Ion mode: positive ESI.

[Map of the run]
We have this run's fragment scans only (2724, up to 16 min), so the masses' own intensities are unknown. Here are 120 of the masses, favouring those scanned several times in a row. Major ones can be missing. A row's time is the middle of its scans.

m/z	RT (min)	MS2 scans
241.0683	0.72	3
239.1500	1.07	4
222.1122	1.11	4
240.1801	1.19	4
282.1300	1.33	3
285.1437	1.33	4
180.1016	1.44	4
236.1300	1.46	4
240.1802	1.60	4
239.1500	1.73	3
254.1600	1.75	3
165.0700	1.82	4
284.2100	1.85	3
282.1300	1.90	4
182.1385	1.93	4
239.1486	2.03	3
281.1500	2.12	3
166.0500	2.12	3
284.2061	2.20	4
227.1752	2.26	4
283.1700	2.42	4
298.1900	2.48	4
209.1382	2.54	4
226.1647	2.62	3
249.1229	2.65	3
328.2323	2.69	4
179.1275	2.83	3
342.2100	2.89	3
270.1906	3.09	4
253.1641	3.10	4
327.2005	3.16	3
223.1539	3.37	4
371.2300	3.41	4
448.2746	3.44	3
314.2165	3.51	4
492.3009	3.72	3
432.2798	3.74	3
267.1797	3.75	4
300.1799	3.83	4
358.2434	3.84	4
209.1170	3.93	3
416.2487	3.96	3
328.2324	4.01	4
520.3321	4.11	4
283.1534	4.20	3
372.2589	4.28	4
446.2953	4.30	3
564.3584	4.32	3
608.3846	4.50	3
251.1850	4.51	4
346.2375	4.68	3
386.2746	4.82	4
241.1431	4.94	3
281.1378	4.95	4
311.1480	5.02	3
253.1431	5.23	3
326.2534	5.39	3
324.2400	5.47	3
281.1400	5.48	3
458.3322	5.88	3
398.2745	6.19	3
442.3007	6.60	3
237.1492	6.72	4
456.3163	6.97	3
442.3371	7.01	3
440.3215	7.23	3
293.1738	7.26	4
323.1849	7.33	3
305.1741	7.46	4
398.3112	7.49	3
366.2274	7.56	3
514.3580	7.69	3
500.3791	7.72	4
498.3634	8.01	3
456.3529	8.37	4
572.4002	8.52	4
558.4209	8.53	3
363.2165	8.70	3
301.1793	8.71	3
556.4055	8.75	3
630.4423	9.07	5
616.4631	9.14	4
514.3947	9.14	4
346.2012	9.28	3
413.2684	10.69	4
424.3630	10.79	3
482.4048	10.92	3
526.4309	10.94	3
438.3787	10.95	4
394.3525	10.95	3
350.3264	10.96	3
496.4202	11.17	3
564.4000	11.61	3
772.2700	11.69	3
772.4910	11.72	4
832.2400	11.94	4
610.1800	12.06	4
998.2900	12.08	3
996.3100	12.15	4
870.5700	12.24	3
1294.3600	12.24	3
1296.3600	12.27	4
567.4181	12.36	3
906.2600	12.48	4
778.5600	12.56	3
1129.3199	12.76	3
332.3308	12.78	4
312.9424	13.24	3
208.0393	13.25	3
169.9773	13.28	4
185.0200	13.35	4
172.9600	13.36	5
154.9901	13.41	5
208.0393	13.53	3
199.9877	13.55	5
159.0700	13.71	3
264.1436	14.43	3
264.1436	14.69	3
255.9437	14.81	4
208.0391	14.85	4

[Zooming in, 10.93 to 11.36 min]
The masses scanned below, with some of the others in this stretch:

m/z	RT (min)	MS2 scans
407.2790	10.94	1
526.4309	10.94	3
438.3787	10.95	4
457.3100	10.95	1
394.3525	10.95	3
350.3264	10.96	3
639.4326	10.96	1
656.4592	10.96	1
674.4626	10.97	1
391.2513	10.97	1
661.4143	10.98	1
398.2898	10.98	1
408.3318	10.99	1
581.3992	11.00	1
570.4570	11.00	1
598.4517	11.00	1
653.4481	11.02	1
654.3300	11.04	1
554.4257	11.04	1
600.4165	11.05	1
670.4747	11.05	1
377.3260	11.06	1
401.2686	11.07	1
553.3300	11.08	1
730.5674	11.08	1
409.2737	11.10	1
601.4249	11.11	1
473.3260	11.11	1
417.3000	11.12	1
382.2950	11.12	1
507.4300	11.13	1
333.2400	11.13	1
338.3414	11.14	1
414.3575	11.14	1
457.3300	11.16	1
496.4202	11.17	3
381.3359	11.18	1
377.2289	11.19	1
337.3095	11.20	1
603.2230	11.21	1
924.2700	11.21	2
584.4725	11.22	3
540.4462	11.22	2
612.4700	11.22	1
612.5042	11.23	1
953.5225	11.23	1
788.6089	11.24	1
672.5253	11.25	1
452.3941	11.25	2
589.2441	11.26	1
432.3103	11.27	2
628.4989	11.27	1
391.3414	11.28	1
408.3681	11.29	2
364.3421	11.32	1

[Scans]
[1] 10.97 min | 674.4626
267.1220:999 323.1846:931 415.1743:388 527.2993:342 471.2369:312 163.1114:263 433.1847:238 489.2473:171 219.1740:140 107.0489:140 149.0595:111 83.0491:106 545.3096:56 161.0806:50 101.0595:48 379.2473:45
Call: [M+NH4]+ of C39H60O8, probably CC(C)(C)c1cc(CCC(=O)OCC(CO)(CO)COC(=O)CCc2cc(C(C)(C)C)c(O)c(C(C)(C)C)c2)cc(C(C)(C)C)c1O. Estimated probability 0.77. Class: Benzene and substituted derivatives.
Possible structures for C39H60O8 [M+NH4]+ (probability):
  77% CC(C)(C)c1cc(CCC(=O)OCC(CO)(CO)COC(=O)CCc2cc(C(C)(C)C)c(O)c(C(C)(C)C)c2)cc(C(C)(C)C)c1O
  23% something else
Peaks:
  83.0491 C5H7O+
  101.0595 C5H9O2+
  107.0489 C7H7O+ hydroxybenzyl
  149.0595 C9H9O2+
  161.0806 C7H13O4+
  163.1114 C11H15O+
  219.1740 C15H23O+
  267.1220 C14H19O5+
  323.1846 C18H27O5+
  379.2473 C22H35O5+
  433.1847 C23H29O8+
  489.2473 C27H37O8+ (C12H27N lost)
  545.3096 C31H45O8+ (C8H19N lost)

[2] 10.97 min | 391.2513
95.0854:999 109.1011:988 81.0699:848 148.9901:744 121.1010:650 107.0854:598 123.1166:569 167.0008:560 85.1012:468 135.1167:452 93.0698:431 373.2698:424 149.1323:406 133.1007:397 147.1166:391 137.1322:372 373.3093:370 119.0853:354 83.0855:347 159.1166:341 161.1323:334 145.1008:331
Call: Ion C20H39O5S+, likely [M+H]+ of C20H38O5S; structure open. This scan alone may not settle the call. Estimated probability 0.79.
Possible structures for C20H38O5S [M+H]+ (probability):
  9% CCCCC(CC)COC(=O)CS(=O)CC(=O)OCC(CC)CCCC (in silico)
  3% bis(2-ethylhexyl) 2-hydroxysulfanylbutanedioate, CCCCC(CC)COC(=O)CC(SO)C(=O)OCC(CC)CCCC
  88% something else
Peaks:
  81.0699 C6H9+
  83.0855 C6H11+
  85.1012 C6H13+
  93.0698 C7H9+
  95.0854 C7H11+
  107.0854 C8H11+
  109.1011 C8H13+
  119.0853 C9H11+
  123.1166 C9H15+
  135.1167 C10H15+
  137.1322 C10H17+
  148.9901 C4H5O4S+
  149.1323 C11H17+
  161.1323 C12H17+
  167.0008 C4H7O5S+

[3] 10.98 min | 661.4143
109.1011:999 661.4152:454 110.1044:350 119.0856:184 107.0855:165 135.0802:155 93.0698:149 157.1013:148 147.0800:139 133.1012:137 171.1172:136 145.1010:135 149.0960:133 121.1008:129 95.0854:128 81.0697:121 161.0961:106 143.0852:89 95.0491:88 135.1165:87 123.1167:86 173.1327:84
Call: Ion C33H58N4NaO8+, likely [M+Na]+ of C33H58N4O8; structure open. Estimated probability 0.80. Class: Peptidomimetics. This scan alone may not settle the call.
Possible structures for C33H58N4O8 [M+Na]+ (probability):
  12% Sporidesmolide-I, CC(C)CC1N=C(O)C(C(C)C)N=C(O)C(C(C)C)OC(=O)C(CC(C)C)N(C)C(=O)C(C(C)C)N=C(O)C(C(C)C)OC1=O
  10% CC(C)CC1NC(=O)C(C(C)C)NC(=O)CC(C)COC(=O)C(CC(C)C)N(C)C(=O)C(C(C)C)NC(=O)C(C(C)C)OC1=O
  78% something else
Peaks:
  81.0697 C6H9+
  93.0698 C7H9+
  95.0491 C6H7O+
  95.0854 C7H11+
  107.0855 C8H11+
  109.1011 C8H13+
  119.0856 C9H11+
  123.1167 C9H15+
  135.0802 C9H11O+
  135.1165 C10H15+
  143.0852 C11H11+
  147.0800 C10H11O+
  149.0960 C10H13O+
  157.1013 C12H13+
  161.0961 C11H13O+
  171.1172 C13H15+
  173.1327 C13H17+
  661.4152 precursor

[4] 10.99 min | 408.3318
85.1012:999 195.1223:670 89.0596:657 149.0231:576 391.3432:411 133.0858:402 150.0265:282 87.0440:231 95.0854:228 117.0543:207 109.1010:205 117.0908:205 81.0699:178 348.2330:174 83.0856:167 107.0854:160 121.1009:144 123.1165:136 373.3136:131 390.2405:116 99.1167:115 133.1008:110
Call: Ion C21H46NO6+, likely [M+NH4]+ of C21H42O6; structure open. Estimated probability 0.79.
Peaks:
  81.0699 C6H9+
  83.0856 C6H11+
  85.1012 C6H13+
  87.0440 C4H7O2+
  95.0854 C7H11+
  99.1167 C7H15+
  107.0854 C8H11+
  109.1010 C8H13+
  117.0543 C5H9O3+
  117.0908 C6H13O2+
  123.1165 C9H15+
  195.1223 C8H19O5+

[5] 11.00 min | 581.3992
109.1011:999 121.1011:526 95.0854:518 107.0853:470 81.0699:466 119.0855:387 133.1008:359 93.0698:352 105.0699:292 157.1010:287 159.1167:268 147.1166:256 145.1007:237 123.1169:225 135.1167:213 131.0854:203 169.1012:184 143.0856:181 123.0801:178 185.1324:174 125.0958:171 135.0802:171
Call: Ion formula probably C40H53O3+. Estimated probability 0.90.
Peaks:
  81.0699 C6H9+
  93.0698 C7H9+
  95.0854 C7H11+
  105.0699 C8H9+
  107.0853 C8H11+
  109.1011 C8H13+
  119.0855 C9H11+
  123.0801 C8H11O+
  123.1169 C9H15+
  125.0958 C8H13O+
  131.0854 C10H11+
  135.0802 C9H11O+
  135.1167 C10H15+
  143.0856 C11H11+
  157.1010 C12H13+
  169.1012 C13H13+
  185.1324 C14H17+

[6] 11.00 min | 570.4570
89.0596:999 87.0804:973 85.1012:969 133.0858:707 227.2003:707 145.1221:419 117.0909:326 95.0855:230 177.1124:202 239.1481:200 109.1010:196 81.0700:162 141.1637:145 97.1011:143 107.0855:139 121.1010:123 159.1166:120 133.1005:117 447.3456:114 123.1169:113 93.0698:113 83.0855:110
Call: Ion formula probably C29H64NO9+. Estimated probability 0.89.
Peaks:
  81.0700 C6H9+
  83.0855 C6H11+
  85.1012 C6H13+
  87.0804 C5H11O+
  89.0596 C4H9O2+
  93.0698 C7H9+
  95.0855 C7H11+
  97.1011 C7H13+
  107.0855 C8H11+
  109.1010 C8H13+
  117.0909 C6H13O2+
  123.1169 C9H15+
  141.1637 C10H21+
  145.1221 C8H17O2+
  177.1124 C8H17O4+
  227.2003 C14H27O2+
  239.1481 C10H23O6+

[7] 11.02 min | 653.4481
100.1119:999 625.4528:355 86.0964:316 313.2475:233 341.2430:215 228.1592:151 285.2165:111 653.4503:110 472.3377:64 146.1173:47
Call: Tentatively Sporidesmolide II, CCC(C)C1N=C(O)C(C(C)C)OC(=O)C(CC(C)C)N(C)C(=O)C(C(C)C)N=C(O)C(C(C)C)OC(=O)C(CC(C)C)N=C1O or a related isomer (C34H60N4O8, [M+H]+). Estimated probability 0.62. Class: Peptidomimetics.
Peaks:
  86.0964 C5H12N+
  100.1119 C6H14N+
  146.1173 C7H16NO2+
  228.1592 C12H22NO3+
  285.2165 C15H29N2O3+
  313.2475 C17H33N2O3+
  341.2430 C18H33N2O4+
  472.3377 C24H46N3O6+ (C10H15NO2 lost)
  625.4528 C33H61N4O7+ (CO lost)
  653.4503 precursor

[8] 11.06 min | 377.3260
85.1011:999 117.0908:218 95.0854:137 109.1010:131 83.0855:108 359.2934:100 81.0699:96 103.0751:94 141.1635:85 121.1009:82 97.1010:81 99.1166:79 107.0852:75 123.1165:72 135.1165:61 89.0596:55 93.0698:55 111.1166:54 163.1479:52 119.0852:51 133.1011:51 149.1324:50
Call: Ion C21H45O5+, likely [M+H]+ of C21H44O5; structure open. Estimated probability 0.93.
Peaks:
  81.0699 C6H9+
  83.0855 C6H11+
  85.1011 C6H13+
  93.0698 C7H9+
  95.0854 C7H11+
  97.1010 C7H13+
  99.1166 C7H15+
  103.0751 C5H11O2+
  107.0852 C8H11+
  109.1010 C8H13+
  111.1166 C8H15+
  117.0908 C6H13O2+
  119.0852 C9H11+
  123.1165 C9H15+
  135.1165 C10H15+
  141.1635 C10H21+
  149.1324 C11H17+
  163.1479 C12H19+

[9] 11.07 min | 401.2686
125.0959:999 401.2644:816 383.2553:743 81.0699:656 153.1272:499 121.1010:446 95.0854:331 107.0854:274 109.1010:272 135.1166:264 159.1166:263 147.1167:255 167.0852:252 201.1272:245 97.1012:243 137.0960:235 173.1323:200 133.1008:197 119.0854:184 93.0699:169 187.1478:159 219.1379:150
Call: Small ions: 173.1323 C13H17+, 153.1272 C10H17O+, 137.0960 C9H13O+, 135.1166 C10H15+, 125.0959 C8H13O+, 119.0854 C9H11+, 109.1010 C8H13+, 107.0854 C8H11+, 97.1012 C7H13+, 95.0854 C7H11+, 93.0699 C7H9+, 81.0699 C6H9+.

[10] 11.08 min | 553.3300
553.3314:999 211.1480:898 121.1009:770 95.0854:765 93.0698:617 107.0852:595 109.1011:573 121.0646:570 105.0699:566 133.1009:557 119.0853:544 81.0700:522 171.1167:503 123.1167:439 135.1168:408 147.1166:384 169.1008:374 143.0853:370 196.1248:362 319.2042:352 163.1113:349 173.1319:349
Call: Candidate ion formulas, none certain: C37H45O4+, score 0.63. Top candidate: [M+H]+ of C37H44O4. If C37H45O4+: assigned product ions: 319.2042 C23H27O+, 211.1480 C16H19+, 173.1319 C13H17+, 171.1167 C13H15+, 169.1008 C13H13+, 163.1113 C11H15O+, 143.0853 C11H11+, 135.1168 C10H15+, 123.1167 C9H15+, 121.0646 C8H9O+, 119.0853 C9H11+, 109.1011 C8H13+, 107.0852 C8H11+, 105.0699 C8H9+, 95.0854 C7H11+, 93.0698 C7H9+, 81.0700 C6H9+.

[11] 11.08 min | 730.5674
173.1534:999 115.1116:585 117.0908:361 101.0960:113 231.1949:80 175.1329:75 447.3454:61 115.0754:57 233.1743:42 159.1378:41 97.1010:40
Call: Ion C37H80NO12+, likely [M+NH4]+ of C37H76O12; structure open. Estimated probability 0.91. Class: Organooxygen compounds.
Possible structures for C37H76O12 [M+NH4]+ (probability):
  38% CCCCOCC(C)OCC(C)OCC(C)OCC(C)OCC(C)OCC(C)OCC(C)OCC(C)OCC(C)OCC(C)OCC(C)O
  13% CCCCOC(C)COC(C)COC(C)COC(C)COC(C)COC(C)COC(C)COC(C)COC(C)COC(C)COC(C)CO
  3% CCCCOCCCOCCCOCCCOCCCOCCCOCCCOCCCOCCCOCCCOCCCOCCCO
  46% something else
Peaks:
  97.1010 C7H13+
  101.0960 C6H13O+
  115.0754 C6H11O2+
  115.1116 C7H15O+
  117.0908 C6H13O2+
  159.1378 C9H19O2+
  173.1534 C10H21O2+
  175.1329 C9H19O3+
  231.1949 C13H27O3+
  233.1743 C12H25O4+

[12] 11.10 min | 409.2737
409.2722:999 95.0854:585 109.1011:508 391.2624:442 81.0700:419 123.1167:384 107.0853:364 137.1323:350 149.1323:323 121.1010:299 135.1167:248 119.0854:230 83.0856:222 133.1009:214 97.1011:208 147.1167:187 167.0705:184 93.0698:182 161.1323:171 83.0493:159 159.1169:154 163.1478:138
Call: Ion formula probably C27H37O3+. Estimated probability 0.79.
Peaks:
  81.0700 C6H9+
  83.0493 C5H7O+
  83.0856 C6H11+
  93.0698 C7H9+
  95.0854 C7H11+
  97.1011 C7H13+
  107.0853 C8H11+
  109.1011 C8H13+
  119.0854 C9H11+
  123.1167 C9H15+
  135.1167 C10H15+
  137.1323 C10H17+
  149.1323 C11H17+
  161.1323 C12H17+
  163.1478 C12H19+
  167.0705 C9H11O3+
  391.2624 C27H35O2+ (H2O lost)
  409.2722 precursor

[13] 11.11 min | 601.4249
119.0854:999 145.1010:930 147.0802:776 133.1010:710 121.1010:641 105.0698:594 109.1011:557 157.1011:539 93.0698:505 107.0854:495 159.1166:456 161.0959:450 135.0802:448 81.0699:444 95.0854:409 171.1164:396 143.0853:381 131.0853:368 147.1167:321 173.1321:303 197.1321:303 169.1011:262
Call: The ion is C40H57O4+. Estimated probability 1.00.
Peaks:
  81.0699 C6H9+
  93.0698 C7H9+
  95.0854 C7H11+
  105.0698 C8H9+
  107.0854 C8H11+
  109.1011 C8H13+
  119.0854 C9H11+
  131.0853 C10H11+
  135.0802 C9H11O+
  143.0853 C11H11+
  147.0802 C10H11O+
  157.1011 C12H13+
  161.0959 C11H13O+
  169.1011 C13H13+
  171.1164 C13H15+
  173.1321 C13H17+
  197.1321 C15H17+

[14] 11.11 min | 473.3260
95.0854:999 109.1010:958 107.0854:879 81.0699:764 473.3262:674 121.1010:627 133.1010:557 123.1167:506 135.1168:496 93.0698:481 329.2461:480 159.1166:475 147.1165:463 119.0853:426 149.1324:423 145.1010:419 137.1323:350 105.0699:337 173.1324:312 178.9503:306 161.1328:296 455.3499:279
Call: Ion formula probably C29H45O5+. Estimated probability 0.85.
Peaks:
  81.0699 C6H9+
  93.0698 C7H9+
  95.0854 C7H11+
  105.0699 C8H9+
  107.0854 C8H11+
  109.1010 C8H13+
  119.0853 C9H11+
  123.1167 C9H15+
  135.1168 C10H15+
  137.1323 C10H17+
  149.1324 C11H17+
  161.1328 C12H17+
  173.1324 C13H17+
  329.2461 C22H33O2+ (C7H12O3 lost)
  473.3262 precursor

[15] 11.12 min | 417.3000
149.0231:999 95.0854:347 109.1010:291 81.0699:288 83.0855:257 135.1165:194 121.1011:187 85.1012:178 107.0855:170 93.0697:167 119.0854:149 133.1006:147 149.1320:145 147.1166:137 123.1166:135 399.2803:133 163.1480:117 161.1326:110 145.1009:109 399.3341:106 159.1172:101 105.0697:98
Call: Ion formula probably C26H41O4+. The call may need more than this one scan. Estimated probability 0.64.
Peaks:
  81.0699 C6H9+
  83.0855 C6H11+
  85.1012 C6H13+
  93.0697 C7H9+
  95.0854 C7H11+
  105.0697 C8H9+
  107.0855 C8H11+
  109.1010 C8H13+
  119.0854 C9H11+
  123.1166 C9H15+
  135.1165 C10H15+
  149.0231 C8H5O3+
  149.1320 C11H17+
  161.1326 C12H17+
  163.1480 C12H19+

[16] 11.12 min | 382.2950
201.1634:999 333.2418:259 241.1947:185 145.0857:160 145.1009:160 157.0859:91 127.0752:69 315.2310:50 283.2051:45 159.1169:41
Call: Ion C22H40NO4+, likely [M+NH4]+ of C22H36O4; structure open. Estimated probability 0.98. Class: Prenol lipids.
Possible structures for C22H36O4 [M+NH4]+ (probability):
  43% COCC1=CCC2C(C)(C)CCCC2(C)C12CCC(C)(CC(=O)OC)O2
  57% something else
Peaks:
  127.0752 C7H11O2+
  157.0859 C8H13O3+
  201.1634 C15H21+
  283.2051 C20H27O+
  315.2310 C21H31O2+
  333.2418 C21H33O3+

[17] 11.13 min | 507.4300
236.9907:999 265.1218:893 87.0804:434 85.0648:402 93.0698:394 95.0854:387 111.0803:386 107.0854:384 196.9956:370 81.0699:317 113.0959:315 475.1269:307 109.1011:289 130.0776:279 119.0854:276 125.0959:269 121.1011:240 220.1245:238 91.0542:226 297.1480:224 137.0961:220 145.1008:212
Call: Small ions: 137.0961 C9H13O+, 125.0959 C8H13O+, 119.0854 C9H11+, 113.0959 C7H13O+, 111.0803 C7H11O+, 109.1011 C8H13+, 107.0854 C8H11+, 95.0854 C7H11+, 93.0698 C7H9+, 91.0542 C7H7+, 87.0804 C5H11O+, 85.0648 C5H9O+, 81.0699 C6H9+. Often a marker: 91.0542 (benzyl or tropylium); isomers are possible.

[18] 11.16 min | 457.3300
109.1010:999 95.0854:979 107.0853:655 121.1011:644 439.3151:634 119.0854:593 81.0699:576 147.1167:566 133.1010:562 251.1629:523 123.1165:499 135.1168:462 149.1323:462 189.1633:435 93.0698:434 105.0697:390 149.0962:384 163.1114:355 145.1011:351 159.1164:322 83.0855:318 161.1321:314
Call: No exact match. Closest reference: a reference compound, CC(=CCCC(C)C1CCC2(C)C3=CCC4C(C)(C)C(=O)CCC4(C)C3CCC12C)C(=O)O ([M+H]+ 455.3520), shifted by +1.9793 (+O -CH2). Formula C29H44O4, [M+H]+. The link is tentative.
Peaks:
  81.0699 C6H9+
  83.0855 C6H11+
  93.0698 C7H9+
  95.0854 C7H11+
  105.0697 C8H9+
  107.0853 C8H11+
  109.1010 C8H13+
  119.0854 C9H11+
  123.1165 C9H15+
  135.1168 C10H15+
  149.0962 C10H13O+
  149.1323 C11H17+
  161.1321 C12H17+
  163.1114 C11H15O+
  189.1633 C14H21+
  251.1629 C15H23O3+

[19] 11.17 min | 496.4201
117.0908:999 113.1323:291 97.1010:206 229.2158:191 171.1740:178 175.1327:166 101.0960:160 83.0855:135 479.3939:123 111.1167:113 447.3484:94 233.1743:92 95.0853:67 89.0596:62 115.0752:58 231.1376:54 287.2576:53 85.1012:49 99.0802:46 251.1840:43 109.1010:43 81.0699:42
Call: Ion C26H58NO7+, likely [M+NH4]+ of C26H54O7; structure open. Estimated probability 0.96. Class: Organooxygen compounds.
Possible structures for C26H54O7 [M+NH4]+ (probability):
  14% CCCCCCCCOCC(C)OCC(C)OCC(C)OCC(C)OCC(C)OCC(C)O (in silico)
  7% CCCCCCCCOC(C)COC(C)COC(C)COC(C)COC(C)COC(C)CO
  79% something else
Peaks:
  81.0699 C6H9+
  83.0855 C6H11+
  85.1012 C6H13+
  95.0853 C7H11+
  97.1010 C7H13+
  99.0802 C6H11O+
  101.0960 C6H13O+
  109.1010 C8H13+
  111.1167 C8H15+
  113.1323 C8H17+
  115.0752 C6H11O2+
  117.0908 C6H13O2+
  171.1740 C11H23O+
  175.1327 C9H19O3+
  229.2158 C14H29O2+
  233.1743 C12H25O4+
  251.1840 C12H27O5+
  479.3939 C26H55O7+ (NH3 lost)

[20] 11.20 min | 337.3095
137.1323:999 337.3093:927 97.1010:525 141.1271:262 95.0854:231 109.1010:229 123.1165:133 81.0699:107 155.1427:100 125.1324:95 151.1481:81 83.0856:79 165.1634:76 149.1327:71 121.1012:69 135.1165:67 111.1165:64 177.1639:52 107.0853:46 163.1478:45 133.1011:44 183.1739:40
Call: The ion is C22H41O2+. Estimated probability 0.95.
Peaks:
  81.0699 C6H9+
  83.0856 C6H11+
  95.0854 C7H11+
  97.1010 C7H13+
  107.0853 C8H11+
  109.1010 C8H13+
  111.1165 C8H15+
  123.1165 C9H15+
  125.1324 C9H17+
  135.1165 C10H15+
  137.1323 C10H17+
  141.1271 C9H17O+ (C13H24O lost)
  149.1327 C11H17+ (C11H24O2 lost)
  151.1481 C11H19+ (C11H22O2 lost)
  155.1427 C10H19O+ (C12H22O lost)
  163.1478 C12H19+ (C10H22O2 lost)
  165.1634 C12H21+ (C10H20O2 lost)
  177.1639 C13H21+ (C9H20O2 lost)
  183.1739 C12H23O+ (C10H18O lost)
  337.3093 precursor

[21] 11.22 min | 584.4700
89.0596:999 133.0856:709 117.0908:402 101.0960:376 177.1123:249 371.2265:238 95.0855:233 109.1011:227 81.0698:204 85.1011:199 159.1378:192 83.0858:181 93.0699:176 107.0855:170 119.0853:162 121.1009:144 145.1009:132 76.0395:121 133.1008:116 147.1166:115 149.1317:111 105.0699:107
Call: Small ions: 159.1378 C9H19O2+, 149.1317 C11H17+, 119.0853 C9H11+, 117.0908 C6H13O2+, 109.1011 C8H13+, 107.0855 C8H11+, 105.0699 C8H9+, 101.0960 C6H13O+, 95.0855 C7H11+, 93.0699 C7H9+, 89.0596 C4H9O2+, 85.1011 C6H13+, 83.0858 C6H11+, 81.0698 C6H9+, 76.0395 C2H6NO2+. Often a marker: 89.0596 (polyethylene glycol unit); isomers are possible.

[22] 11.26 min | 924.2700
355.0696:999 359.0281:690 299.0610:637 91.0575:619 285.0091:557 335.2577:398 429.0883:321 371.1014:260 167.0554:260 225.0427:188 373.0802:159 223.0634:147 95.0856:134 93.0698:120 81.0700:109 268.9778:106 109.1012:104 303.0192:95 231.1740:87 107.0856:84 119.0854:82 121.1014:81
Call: Likely siloxane background ion. Estimated probability 0.95.

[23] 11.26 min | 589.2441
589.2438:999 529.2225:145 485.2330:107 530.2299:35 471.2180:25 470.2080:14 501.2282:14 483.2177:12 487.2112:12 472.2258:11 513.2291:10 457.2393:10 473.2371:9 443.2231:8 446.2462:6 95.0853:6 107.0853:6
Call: Ion formula probably C35H33N4O5+. Estimated probability 0.54.
Possible structures for C35H32N4O5 [M+H]+ (probability):
  27% C=CC1=C(C)c2cc3[nH]c(c(C=CC(=O)O)c3C)c3c4nc(cc5[nH]c(cc1n2)c(C)c5CC)C(C)=C4C(=O)C3C(=O)OC
  73% something else
Peaks:
  95.0853 C7H11+
  107.0853 C8H11+
  443.2231 C30H27N4+ (C5H6O5 lost)
  446.2462 C32H32NO+ (C3HN3O4 lost)
  471.2180 C31H27N4O+ (C4H6O4 lost)
  472.2258 C33H30NO2+ (C2H3N3O3 lost)
  483.2177 C32H27N4O+ (C3H6O4 lost)
  487.2112 C31H27N4O2+ (C4H6O3 lost)
  501.2282 C32H29N4O2+ (C3H4O3 lost)
  529.2225 C33H29N4O3+ (C2H4O2 lost)
  589.2438 precursor

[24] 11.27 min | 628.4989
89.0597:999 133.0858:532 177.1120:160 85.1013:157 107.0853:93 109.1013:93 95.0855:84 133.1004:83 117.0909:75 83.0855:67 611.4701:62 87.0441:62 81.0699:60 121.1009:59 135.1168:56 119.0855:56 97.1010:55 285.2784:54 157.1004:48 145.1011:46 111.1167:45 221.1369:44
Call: Ion C32H70NO10+, likely [M+NH4]+ of C32H66O10; structure open. Estimated probability 0.89. Class: Organooxygen compounds.
Possible structures for C32H66O10 [M+NH4]+ (probability):
  50% CCCCCCCCCCCCCCOCCOCCOCCOCCOCCOCCOCCOCCOCCO
  50% something else
Peaks:
  81.0699 C6H9+
  83.0855 C6H11+
  85.1013 C6H13+
  87.0441 C4H7O2+
  89.0597 C4H9O2+
  95.0855 C7H11+
  97.1010 C7H13+
  107.0853 C8H11+
  109.1013 C8H13+
  111.1167 C8H15+
  117.0909 C6H13O2+
  119.0855 C9H11+
  135.1168 C10H15+
  157.1004 C12H13+
  177.1120 C8H17O4+
  285.2784 C18H37O2+
  611.4701 C32H67O10+ (NH3 lost)

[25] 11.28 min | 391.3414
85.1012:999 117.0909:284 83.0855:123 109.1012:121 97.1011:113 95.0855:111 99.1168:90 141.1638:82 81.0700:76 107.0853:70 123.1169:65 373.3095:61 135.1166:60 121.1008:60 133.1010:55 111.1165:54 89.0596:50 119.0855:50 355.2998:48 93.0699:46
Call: Ion C22H47O5+, likely [M+H]+ of C22H46O5; structure open. Estimated probability 0.93.
Peaks:
  81.0700 C6H9+
  83.0855 C6H11+
  85.1012 C6H13+
  93.0699 C7H9+
  95.0855 C7H11+
  97.1011 C7H13+
  99.1168 C7H15+
  107.0853 C8H11+
  109.1012 C8H13+
  111.1165 C8H15+
  117.0909 C6H13O2+
  119.0855 C9H11+
  123.1169 C9H15+
  135.1166 C10H15+
  141.1638 C10H21+

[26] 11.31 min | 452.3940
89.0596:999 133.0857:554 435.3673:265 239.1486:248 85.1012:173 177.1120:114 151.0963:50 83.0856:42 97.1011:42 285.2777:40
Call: Tentatively CCCCCCCCCCCCCCOCCOCCOCCOCCOCCO or a related isomer (C24H50O6, [M+NH4]+). Estimated probability 0.54. Class: Organooxygen compounds.
Peaks:
  83.0856 C6H11+
  85.1012 C6H13+
  97.1011 C7H13+
  151.0963 C6H15O4+
  239.1486 C10H23O6+
  435.3673 C24H51O6+ (NH3 lost)

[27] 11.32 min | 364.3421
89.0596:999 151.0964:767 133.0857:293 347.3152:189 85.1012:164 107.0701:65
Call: Tentatively 2-[2-(2-tetradecoxyethoxy)ethoxy]ethanol, CCCCCCCCCCCCCCOCCOCCOCCO or a related isomer (C20H42O4, [M+NH4]+). Estimated probability 0.61.
Peaks:
  85.1012 C6H13+
  107.0701 C4H11O3+
  151.0964 C6H15O4+
  347.3152 C20H43O4+ (NH3 lost)

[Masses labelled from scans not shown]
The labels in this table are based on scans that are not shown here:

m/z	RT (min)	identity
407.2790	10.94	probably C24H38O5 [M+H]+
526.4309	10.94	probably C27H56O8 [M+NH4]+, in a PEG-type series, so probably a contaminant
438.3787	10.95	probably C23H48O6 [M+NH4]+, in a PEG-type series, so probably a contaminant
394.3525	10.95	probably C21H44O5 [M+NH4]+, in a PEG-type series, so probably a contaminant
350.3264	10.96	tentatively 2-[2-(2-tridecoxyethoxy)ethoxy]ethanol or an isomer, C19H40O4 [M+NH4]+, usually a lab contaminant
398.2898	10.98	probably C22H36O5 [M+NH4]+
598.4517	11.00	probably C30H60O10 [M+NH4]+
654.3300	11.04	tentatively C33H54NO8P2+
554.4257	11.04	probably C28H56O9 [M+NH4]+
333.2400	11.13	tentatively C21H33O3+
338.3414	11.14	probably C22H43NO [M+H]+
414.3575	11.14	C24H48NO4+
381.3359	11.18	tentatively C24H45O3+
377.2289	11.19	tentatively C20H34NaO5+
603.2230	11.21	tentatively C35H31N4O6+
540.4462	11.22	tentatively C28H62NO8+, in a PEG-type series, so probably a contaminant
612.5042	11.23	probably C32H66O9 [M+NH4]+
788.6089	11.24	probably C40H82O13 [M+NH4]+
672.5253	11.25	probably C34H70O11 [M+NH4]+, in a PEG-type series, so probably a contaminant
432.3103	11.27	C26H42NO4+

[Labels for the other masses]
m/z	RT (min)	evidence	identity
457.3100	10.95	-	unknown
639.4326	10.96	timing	probably [M+H]+ of the molecule that gives 661.4143 (C33H58N4O8)
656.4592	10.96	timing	probably [M+NH4]+ of the molecule that gives 661.4143 (C33H58N4O8)
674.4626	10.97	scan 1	likely CC(C)(C)c1cc(CCC(=O)OCC(CO)(CO)COC(=O)CCc2cc(C(C)(C)C)c(O)c(C(C)(C)C)c2)cc(C(C)(C)C)c1O, C39H60O8 [M+NH4]+, usually a lab contaminant
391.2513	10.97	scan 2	probably C20H38O5S [M+H]+
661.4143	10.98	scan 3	probably C33H58N4O8 [M+Na]+
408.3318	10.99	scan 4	probably C21H42O6 [M+NH4]+
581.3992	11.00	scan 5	tentatively C40H53O3+
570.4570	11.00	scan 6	tentatively C29H64NO9+, in a PEG-type series, so probably a contaminant
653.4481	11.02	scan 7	tentatively Sporidesmolide II or an isomer, C34H60N4O8 [M+H]+
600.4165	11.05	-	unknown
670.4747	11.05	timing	probably [M+NH4]+ of the molecule that gives 653.4481 (tentatively Sporidesmolide II or an isomer)
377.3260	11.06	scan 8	probably C21H44O5 [M+H]+
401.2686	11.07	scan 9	unknown
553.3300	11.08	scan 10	unknown
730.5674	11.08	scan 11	probably C37H76O12 [M+NH4]+
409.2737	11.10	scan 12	tentatively C27H37O3+
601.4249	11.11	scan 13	C40H57O4+
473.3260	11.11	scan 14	tentatively C29H45O5+
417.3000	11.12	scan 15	tentatively C26H41O4+
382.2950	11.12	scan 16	probably C22H36O4 [M+NH4]+
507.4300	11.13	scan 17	unknown
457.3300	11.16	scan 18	probably C29H44O4 [M+H]+
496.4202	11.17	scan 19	probably C26H54O7 [M+NH4]+, in a PEG-type series, so probably a contaminant
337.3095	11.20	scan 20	C22H41O2+
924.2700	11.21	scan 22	probably a siloxane background ion
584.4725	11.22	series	likely an ethoxylated polymer, in a series with steps of C2H4O
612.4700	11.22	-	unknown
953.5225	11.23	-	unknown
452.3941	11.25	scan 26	tentatively CCCCCCCCCCCCCCOCCOCCOCCOCCOCCO or an isomer, C24H50O6 [M+NH4]+, usually a lab contaminant
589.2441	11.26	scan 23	tentatively C35H33N4O5+
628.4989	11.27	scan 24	probably C32H66O10 [M+NH4]+, in a PEG-type series, so probably a contaminant
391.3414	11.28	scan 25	probably C22H46O5 [M+H]+
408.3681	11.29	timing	probably [M+NH4]+ of the molecule that gives 391.3414 (C22H46O5)
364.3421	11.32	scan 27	tentatively 2-[2-(2-tetradecoxyethoxy)ethoxy]ethanol or an isomer, C20H42O4 [M+NH4]+, usually a lab contaminant

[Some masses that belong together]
- At 10.98 min, 3 masses probably come from one molecule, C33H58N4O8: 661.4143 [M+Na]+, 639.4326 [M+H]+ and 656.4592 [M+NH4]+.
- At 11.02 min, 2 masses probably come from one molecule, tentatively Sporidesmolide II or an isomer (C34H60N4O8): 653.4481 [M+H]+ and 670.4747 [M+NH4]+.
- At 11.28 min, 2 masses probably come from one molecule, C22H46O5: 391.3414 [M+H]+ and 408.3681 [M+NH4]+.